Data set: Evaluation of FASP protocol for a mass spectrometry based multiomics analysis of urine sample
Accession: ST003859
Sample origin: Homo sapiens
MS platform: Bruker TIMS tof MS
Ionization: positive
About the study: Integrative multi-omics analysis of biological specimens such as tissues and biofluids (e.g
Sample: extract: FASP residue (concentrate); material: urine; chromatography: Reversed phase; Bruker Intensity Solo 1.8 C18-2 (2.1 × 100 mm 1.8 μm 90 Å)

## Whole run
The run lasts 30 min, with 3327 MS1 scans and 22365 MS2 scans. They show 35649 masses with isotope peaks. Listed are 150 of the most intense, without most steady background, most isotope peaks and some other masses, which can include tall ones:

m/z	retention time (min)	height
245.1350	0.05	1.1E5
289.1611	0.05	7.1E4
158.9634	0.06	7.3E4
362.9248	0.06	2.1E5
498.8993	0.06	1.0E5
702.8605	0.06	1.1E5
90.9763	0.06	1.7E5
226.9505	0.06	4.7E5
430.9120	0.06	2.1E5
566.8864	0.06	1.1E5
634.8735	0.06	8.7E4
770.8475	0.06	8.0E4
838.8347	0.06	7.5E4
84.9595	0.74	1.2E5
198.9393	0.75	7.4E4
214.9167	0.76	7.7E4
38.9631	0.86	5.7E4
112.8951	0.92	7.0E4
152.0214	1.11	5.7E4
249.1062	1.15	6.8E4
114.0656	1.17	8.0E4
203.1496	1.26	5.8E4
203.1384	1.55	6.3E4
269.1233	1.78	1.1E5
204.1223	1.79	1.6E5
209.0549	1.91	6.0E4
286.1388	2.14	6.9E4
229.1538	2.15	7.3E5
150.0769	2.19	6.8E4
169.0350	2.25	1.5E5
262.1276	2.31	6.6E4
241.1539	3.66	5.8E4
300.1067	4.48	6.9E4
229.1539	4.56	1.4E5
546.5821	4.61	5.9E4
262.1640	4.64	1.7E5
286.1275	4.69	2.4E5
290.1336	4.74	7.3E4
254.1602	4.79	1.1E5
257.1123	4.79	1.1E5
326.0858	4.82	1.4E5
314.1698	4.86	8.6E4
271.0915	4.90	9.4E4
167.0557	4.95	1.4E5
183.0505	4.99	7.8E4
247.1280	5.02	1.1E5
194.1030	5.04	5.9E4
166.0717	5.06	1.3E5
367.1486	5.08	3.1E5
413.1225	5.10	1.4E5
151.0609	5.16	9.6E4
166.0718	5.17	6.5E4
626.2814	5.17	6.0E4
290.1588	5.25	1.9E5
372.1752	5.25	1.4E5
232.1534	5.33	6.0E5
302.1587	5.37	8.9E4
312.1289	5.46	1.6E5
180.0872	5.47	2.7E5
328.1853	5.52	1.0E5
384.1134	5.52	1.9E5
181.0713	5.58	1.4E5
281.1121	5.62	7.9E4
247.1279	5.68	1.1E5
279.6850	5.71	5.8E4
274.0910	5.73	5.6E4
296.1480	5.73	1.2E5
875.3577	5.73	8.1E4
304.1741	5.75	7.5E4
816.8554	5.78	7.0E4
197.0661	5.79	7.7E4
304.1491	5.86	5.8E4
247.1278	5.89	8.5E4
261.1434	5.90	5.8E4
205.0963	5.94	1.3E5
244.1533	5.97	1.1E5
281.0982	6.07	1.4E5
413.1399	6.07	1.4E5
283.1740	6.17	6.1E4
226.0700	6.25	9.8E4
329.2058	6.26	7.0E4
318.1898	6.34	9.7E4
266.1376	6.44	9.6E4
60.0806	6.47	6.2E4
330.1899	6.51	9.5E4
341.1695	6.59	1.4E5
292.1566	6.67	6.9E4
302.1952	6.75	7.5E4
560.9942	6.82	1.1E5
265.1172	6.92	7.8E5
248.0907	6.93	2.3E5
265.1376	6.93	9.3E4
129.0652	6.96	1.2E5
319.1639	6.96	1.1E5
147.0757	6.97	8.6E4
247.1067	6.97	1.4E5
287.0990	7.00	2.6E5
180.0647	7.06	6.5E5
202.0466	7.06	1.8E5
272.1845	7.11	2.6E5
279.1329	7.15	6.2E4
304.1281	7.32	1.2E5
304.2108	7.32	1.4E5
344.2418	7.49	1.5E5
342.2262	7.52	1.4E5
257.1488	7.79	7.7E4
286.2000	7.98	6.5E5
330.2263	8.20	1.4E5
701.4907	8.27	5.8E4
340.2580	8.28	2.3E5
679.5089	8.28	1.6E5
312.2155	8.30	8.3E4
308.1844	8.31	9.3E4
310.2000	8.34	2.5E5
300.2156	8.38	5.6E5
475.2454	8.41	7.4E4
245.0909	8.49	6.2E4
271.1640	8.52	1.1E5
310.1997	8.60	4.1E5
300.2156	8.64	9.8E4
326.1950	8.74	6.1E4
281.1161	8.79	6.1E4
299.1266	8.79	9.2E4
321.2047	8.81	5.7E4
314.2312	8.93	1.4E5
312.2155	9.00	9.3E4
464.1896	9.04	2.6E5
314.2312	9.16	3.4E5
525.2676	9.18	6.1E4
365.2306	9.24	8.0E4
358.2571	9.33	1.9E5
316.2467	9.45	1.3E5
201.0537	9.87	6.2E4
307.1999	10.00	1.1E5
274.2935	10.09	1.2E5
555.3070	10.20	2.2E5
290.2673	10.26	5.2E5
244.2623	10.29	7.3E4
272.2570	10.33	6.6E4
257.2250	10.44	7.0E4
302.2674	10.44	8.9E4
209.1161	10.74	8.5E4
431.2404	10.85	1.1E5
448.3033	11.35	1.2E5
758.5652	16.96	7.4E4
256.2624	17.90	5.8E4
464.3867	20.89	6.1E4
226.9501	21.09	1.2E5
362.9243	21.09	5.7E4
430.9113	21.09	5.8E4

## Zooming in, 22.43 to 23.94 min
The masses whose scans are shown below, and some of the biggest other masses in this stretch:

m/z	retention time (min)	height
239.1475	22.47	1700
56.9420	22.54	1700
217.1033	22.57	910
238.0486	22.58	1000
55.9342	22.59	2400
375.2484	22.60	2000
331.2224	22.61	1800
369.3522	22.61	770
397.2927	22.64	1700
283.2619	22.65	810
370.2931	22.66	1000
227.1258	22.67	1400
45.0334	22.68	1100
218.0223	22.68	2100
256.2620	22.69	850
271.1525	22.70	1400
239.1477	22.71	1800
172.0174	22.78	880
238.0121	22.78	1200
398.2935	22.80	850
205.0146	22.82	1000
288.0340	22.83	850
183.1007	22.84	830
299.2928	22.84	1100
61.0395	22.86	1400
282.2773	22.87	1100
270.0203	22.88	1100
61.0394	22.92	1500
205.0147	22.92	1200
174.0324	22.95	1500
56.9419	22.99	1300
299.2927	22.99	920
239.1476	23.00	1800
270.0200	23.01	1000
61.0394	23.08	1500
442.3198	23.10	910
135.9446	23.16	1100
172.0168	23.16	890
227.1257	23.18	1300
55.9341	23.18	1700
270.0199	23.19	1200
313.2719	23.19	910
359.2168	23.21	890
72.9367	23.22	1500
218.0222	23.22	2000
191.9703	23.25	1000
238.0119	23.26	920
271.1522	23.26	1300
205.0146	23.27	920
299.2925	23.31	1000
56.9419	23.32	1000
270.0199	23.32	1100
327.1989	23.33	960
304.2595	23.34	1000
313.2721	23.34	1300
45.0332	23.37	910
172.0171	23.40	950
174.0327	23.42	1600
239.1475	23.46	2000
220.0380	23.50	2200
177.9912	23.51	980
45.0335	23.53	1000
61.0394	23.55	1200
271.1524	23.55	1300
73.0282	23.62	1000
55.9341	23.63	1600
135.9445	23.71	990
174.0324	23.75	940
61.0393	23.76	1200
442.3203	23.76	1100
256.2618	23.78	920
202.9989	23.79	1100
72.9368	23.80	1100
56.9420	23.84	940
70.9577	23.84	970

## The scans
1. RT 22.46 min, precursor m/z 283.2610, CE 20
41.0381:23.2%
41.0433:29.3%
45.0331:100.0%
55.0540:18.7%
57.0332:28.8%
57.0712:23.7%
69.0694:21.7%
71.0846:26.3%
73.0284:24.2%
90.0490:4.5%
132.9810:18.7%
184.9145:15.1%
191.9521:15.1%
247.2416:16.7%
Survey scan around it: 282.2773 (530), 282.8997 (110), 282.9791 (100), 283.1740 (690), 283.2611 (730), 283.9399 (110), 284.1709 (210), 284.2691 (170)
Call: Small ions: 73.0284 C3H5O2+, 69.0694 C5H9+, 57.0332 C3H5O+, 55.0540 C4H7+, 45.0331 C2H5O+, 41.0381 C3H5+. Candidate ion formulas, none certain: C18H35O2+, score 0.29. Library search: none. The spectrum may be mixed.

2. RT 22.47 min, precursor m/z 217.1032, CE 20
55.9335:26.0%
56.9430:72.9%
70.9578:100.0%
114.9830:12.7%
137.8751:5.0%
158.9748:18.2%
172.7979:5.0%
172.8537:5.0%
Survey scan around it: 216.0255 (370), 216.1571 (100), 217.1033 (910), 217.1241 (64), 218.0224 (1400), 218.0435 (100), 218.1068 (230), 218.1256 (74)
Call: Reads as inorganic or metal-containing ion.

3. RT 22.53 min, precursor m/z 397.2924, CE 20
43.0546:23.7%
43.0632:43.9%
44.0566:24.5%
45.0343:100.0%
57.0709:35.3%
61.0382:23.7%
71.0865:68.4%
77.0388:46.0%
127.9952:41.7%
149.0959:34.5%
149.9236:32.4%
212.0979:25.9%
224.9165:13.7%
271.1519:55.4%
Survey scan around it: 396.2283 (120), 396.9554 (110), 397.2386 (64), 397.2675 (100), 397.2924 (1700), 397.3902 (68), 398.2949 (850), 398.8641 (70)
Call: Small ions: 149.0959 C10H13O+, 77.0388 C6H5+, 43.0546 C3H7+. No confident formula. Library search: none.

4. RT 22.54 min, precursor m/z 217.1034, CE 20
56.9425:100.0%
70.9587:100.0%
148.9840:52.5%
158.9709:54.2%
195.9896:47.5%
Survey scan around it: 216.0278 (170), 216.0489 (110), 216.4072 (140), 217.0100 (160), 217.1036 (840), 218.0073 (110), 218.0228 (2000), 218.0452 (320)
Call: Reads as inorganic or metal-containing ion. This scan alone may not settle the call.

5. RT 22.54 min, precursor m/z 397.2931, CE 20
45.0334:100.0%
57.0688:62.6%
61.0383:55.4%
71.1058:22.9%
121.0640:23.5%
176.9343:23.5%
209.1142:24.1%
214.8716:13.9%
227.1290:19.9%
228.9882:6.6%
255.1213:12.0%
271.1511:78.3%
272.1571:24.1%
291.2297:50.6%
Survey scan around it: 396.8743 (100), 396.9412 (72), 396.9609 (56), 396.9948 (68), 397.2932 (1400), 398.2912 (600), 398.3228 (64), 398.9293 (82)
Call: Small ions: 121.0640 C8H9O+, 45.0334 C2H5O+. No confident formula. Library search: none.

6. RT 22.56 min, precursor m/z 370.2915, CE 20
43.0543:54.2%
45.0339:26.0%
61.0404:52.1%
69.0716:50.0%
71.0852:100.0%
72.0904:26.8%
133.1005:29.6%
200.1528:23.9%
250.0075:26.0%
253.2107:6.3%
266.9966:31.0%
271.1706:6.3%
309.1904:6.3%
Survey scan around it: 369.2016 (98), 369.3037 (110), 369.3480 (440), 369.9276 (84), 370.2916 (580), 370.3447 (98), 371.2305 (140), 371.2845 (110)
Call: Small ions: 133.1005 C10H13+, 71.0852 C5H11+, 45.0339 C2H5O+, 43.0543 C3H7+. No confident formula. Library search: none.

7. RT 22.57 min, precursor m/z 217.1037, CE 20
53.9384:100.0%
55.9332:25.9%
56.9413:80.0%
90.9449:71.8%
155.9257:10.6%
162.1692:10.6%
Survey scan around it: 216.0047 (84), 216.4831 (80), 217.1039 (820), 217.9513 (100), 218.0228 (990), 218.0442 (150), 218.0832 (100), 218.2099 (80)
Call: Reads as inorganic or metal-containing ion. This scan alone may not settle the call.

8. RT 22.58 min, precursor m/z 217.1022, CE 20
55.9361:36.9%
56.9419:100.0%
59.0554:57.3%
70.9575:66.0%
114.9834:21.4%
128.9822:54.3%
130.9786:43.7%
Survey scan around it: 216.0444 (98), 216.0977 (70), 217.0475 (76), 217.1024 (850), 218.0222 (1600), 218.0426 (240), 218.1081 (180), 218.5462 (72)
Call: Reads as inorganic or metal-containing ion.

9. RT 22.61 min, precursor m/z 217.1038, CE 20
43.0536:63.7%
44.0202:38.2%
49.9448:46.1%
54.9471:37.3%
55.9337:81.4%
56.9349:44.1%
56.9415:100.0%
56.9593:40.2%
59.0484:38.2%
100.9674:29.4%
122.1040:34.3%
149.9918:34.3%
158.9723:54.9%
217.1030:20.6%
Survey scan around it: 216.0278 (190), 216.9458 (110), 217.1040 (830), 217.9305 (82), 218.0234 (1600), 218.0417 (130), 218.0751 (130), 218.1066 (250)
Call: Reads as inorganic or metal-containing ion. This scan alone may not settle the call.

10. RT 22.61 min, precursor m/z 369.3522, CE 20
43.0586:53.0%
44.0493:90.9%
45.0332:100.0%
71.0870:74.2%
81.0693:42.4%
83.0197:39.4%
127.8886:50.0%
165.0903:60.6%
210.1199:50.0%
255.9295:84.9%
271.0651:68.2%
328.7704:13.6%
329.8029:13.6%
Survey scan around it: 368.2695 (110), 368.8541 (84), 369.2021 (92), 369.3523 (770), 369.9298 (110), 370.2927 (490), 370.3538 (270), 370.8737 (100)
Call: Small ions: 81.0693 C6H9+, 45.0332 C2H5O+, 44.0493 C2H6N+. No confident formula. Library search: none.

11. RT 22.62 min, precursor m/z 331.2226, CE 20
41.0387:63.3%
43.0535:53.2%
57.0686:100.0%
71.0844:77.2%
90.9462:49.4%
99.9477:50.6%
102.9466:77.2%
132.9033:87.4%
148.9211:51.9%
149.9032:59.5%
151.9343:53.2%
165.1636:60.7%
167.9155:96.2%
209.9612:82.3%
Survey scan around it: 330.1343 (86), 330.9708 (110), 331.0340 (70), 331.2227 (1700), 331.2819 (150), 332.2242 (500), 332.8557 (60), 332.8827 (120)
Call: Small ions: 165.1636 C12H21+, 43.0535 C3H7+, 41.0387 C3H5+. No confident formula. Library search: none.

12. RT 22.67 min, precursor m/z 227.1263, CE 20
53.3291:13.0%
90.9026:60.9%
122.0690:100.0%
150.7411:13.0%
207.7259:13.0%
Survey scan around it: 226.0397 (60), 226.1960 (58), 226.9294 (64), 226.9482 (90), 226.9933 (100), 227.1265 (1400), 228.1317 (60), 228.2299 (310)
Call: Best ion formula, uncertain: C12H19O4+. Possibly formed in the source. Some main peaks are unassigned, so the spectrum may be mixed.

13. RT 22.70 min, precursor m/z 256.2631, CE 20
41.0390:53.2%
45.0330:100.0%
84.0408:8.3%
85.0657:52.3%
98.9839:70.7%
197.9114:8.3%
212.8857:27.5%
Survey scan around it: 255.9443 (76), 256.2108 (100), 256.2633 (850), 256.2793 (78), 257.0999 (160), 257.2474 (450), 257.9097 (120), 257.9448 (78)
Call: Small ions: 45.0330 C2H5O+, 41.0390 C3H5+. No confident formula. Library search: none.

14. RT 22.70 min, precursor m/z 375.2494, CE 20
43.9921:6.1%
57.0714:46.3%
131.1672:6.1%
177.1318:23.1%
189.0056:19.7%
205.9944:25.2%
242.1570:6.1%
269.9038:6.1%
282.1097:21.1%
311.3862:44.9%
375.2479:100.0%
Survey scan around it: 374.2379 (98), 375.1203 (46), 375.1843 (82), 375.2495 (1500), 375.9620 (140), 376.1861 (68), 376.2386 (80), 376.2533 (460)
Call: Best ion formula, uncertain: C21H36NaO4+. This ion alone may not settle the call. Some main peaks are unassigned, so the spectrum may be mixed.

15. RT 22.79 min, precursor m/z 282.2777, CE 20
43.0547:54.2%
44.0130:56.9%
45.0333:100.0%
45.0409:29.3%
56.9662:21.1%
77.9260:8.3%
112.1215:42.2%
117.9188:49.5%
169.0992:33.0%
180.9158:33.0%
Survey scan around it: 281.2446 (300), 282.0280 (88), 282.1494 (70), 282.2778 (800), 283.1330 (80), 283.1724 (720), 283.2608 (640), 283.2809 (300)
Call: Composition C18H36NO+; not identified further.
Annotated peaks:
  45.0333 = C2H5O+
  44.0130 = CH2NO+
  43.0547 = C3H7+
Possible structures for C18H37NO2 [M+H-H2O]+ (probability):
  Palmitoylethanolamide, CCCCCCCCCCCCCCCC(=O)NCCO (0.45)
  other (0.55)

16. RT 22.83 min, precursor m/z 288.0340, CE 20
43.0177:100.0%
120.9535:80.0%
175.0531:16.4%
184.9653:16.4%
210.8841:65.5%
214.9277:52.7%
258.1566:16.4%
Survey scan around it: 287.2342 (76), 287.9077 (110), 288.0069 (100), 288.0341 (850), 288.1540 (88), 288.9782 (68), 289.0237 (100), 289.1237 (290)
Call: Reads as inorganic or metal-containing ion.

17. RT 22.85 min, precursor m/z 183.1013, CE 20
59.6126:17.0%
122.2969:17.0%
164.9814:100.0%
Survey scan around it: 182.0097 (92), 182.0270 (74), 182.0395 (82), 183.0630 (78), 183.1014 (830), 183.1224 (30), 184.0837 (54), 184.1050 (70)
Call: Best ion formula, uncertain: C10H15O3+. This scan alone may not settle the call. Some main peaks are unassigned, so the spectrum may be mixed.

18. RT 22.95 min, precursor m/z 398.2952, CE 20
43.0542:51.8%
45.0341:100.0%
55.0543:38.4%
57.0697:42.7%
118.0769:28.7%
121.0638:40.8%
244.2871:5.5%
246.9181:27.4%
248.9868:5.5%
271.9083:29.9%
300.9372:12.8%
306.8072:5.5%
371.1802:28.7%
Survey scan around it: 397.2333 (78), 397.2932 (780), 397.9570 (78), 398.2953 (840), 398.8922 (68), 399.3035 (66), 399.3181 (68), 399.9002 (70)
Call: Small ions: 57.0697 C4H9+, 55.0543 C4H7+, 43.0542 C3H7+. No confident formula. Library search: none.

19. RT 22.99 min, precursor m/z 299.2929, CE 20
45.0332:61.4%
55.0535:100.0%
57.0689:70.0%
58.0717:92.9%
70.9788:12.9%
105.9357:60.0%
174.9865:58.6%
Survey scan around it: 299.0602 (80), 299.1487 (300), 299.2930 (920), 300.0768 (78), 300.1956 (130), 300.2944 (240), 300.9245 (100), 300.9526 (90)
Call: Composition C19H39O2+; not identified further.
Annotated peaks:
  57.0689 = C4H9+
  55.0535 = C4H7+
  45.0332 = C2H5O+

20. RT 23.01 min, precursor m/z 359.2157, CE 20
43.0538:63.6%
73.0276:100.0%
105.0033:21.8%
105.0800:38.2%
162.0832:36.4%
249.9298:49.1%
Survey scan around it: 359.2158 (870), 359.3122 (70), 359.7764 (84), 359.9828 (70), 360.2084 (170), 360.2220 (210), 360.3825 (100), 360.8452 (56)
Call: Small ions: 73.0276 C3H5O2+, 43.0538 C3H7+. No confident formula. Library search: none.

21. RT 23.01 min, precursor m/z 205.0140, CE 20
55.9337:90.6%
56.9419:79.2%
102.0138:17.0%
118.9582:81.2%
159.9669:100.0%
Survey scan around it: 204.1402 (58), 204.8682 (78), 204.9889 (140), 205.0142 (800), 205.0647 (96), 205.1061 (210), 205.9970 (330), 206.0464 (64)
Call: Reads as inorganic or metal-containing ion.

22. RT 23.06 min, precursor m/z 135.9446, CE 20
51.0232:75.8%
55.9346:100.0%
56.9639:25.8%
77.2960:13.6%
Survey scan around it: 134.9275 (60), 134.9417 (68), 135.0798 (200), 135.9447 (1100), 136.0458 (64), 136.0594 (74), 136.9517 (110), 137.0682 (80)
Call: Reads as inorganic or metal-containing ion.

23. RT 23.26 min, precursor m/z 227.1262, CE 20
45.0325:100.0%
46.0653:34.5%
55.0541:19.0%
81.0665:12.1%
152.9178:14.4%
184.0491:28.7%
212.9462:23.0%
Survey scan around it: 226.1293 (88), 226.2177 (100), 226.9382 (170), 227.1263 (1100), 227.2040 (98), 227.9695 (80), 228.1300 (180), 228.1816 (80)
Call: Small ions: 55.0541 C4H7+, 46.0653 C2H8N+. No confident formula. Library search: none.

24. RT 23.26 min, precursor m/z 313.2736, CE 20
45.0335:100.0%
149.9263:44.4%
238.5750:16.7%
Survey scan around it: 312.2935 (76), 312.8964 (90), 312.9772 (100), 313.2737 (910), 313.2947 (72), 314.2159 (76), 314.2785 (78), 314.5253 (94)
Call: Best ion formula, uncertain: C19H37O3+. This scan alone may not settle the call.
Annotated peaks:
  45.0335 = C2H5O+

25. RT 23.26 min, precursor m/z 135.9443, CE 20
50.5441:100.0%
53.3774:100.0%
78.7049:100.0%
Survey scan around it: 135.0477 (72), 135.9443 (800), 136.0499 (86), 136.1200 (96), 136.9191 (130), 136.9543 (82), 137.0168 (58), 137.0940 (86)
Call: Reads as inorganic or metal-containing ion. This scan alone may not settle the call.

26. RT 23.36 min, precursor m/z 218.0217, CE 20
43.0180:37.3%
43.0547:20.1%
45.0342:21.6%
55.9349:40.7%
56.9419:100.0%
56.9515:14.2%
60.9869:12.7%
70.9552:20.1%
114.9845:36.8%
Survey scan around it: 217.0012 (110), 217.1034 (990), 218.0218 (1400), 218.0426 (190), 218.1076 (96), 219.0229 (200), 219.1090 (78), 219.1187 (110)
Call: Reads as inorganic or metal-containing ion.

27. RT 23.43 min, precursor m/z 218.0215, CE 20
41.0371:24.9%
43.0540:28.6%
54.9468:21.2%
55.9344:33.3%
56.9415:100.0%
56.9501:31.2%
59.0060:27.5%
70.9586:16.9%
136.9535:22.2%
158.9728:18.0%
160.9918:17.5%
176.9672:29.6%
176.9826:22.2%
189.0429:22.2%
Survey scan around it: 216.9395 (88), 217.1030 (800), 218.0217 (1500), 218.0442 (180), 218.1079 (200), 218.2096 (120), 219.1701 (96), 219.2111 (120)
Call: Reads as inorganic or metal-containing ion.

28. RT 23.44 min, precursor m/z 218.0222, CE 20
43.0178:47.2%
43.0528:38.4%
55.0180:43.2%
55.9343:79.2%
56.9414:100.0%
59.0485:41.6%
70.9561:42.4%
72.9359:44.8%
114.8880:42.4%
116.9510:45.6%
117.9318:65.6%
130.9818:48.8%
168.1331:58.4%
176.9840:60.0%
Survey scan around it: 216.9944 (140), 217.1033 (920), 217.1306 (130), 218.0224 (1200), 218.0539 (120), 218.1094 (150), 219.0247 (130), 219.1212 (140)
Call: Reads as inorganic or metal-containing ion.

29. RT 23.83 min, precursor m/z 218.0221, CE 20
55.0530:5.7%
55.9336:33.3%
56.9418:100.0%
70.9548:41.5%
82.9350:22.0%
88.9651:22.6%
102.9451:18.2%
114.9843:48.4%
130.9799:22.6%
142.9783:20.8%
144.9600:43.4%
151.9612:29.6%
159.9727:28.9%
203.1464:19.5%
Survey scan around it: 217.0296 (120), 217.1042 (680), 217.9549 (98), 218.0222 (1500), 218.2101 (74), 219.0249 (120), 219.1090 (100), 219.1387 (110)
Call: Reads as inorganic or metal-containing ion.

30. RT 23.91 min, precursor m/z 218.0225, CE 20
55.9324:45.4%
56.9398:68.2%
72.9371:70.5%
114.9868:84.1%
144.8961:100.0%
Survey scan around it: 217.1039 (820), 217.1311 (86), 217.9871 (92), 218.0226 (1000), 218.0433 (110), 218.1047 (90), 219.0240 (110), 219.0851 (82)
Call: Reads as inorganic or metal-containing ion.

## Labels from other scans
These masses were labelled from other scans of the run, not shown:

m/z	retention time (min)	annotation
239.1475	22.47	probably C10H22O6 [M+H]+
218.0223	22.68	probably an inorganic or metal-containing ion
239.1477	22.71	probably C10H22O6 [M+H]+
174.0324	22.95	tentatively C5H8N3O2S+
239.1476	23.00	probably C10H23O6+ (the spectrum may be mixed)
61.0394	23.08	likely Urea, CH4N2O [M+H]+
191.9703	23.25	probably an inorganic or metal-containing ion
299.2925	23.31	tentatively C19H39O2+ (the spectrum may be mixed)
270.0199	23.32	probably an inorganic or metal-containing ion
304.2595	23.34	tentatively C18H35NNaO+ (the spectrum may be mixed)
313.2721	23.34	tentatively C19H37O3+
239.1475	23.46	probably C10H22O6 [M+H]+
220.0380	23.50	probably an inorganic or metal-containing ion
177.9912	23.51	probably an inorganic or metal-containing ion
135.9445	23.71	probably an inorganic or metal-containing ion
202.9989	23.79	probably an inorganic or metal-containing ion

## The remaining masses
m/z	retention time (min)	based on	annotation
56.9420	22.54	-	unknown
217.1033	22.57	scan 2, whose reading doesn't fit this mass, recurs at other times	unknown (perhaps background, or a peak's tail)
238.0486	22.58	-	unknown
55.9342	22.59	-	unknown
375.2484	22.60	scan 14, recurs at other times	tentatively C21H36NaO4+ (the spectrum may be mixed) (perhaps background, or a peak's tail)
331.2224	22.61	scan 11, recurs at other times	unknown (perhaps background, or a peak's tail)
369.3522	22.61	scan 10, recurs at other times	unknown (perhaps background, or a peak's tail)
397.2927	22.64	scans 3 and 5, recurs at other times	unknown (perhaps background, or a peak's tail)
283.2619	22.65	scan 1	unknown
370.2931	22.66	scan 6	unknown
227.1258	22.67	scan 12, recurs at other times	tentatively C12H19O4+ (the spectrum may be mixed) (perhaps background, or a peak's tail)
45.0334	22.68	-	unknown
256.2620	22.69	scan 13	unknown
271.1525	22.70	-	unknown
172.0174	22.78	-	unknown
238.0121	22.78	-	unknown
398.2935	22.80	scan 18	unknown
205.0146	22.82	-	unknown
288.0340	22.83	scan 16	probably an inorganic or metal-containing ion
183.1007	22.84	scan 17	tentatively C10H15O3+ (the spectrum may be mixed)
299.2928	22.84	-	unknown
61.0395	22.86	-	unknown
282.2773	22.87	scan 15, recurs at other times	C18H36NO+ (perhaps background, or a peak's tail)
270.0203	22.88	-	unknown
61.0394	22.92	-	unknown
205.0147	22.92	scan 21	probably an inorganic or metal-containing ion
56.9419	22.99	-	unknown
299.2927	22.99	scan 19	C19H39O2+
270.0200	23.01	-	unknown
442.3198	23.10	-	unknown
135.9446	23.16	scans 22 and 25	probably an inorganic or metal-containing ion
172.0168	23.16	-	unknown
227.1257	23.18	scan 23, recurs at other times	unknown (perhaps background, or a peak's tail)
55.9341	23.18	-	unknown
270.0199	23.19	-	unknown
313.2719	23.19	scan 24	tentatively C19H37O3+
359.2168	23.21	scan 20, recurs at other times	unknown (perhaps background, or a peak's tail)
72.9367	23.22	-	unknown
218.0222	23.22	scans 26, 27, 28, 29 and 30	probably an inorganic or metal-containing ion
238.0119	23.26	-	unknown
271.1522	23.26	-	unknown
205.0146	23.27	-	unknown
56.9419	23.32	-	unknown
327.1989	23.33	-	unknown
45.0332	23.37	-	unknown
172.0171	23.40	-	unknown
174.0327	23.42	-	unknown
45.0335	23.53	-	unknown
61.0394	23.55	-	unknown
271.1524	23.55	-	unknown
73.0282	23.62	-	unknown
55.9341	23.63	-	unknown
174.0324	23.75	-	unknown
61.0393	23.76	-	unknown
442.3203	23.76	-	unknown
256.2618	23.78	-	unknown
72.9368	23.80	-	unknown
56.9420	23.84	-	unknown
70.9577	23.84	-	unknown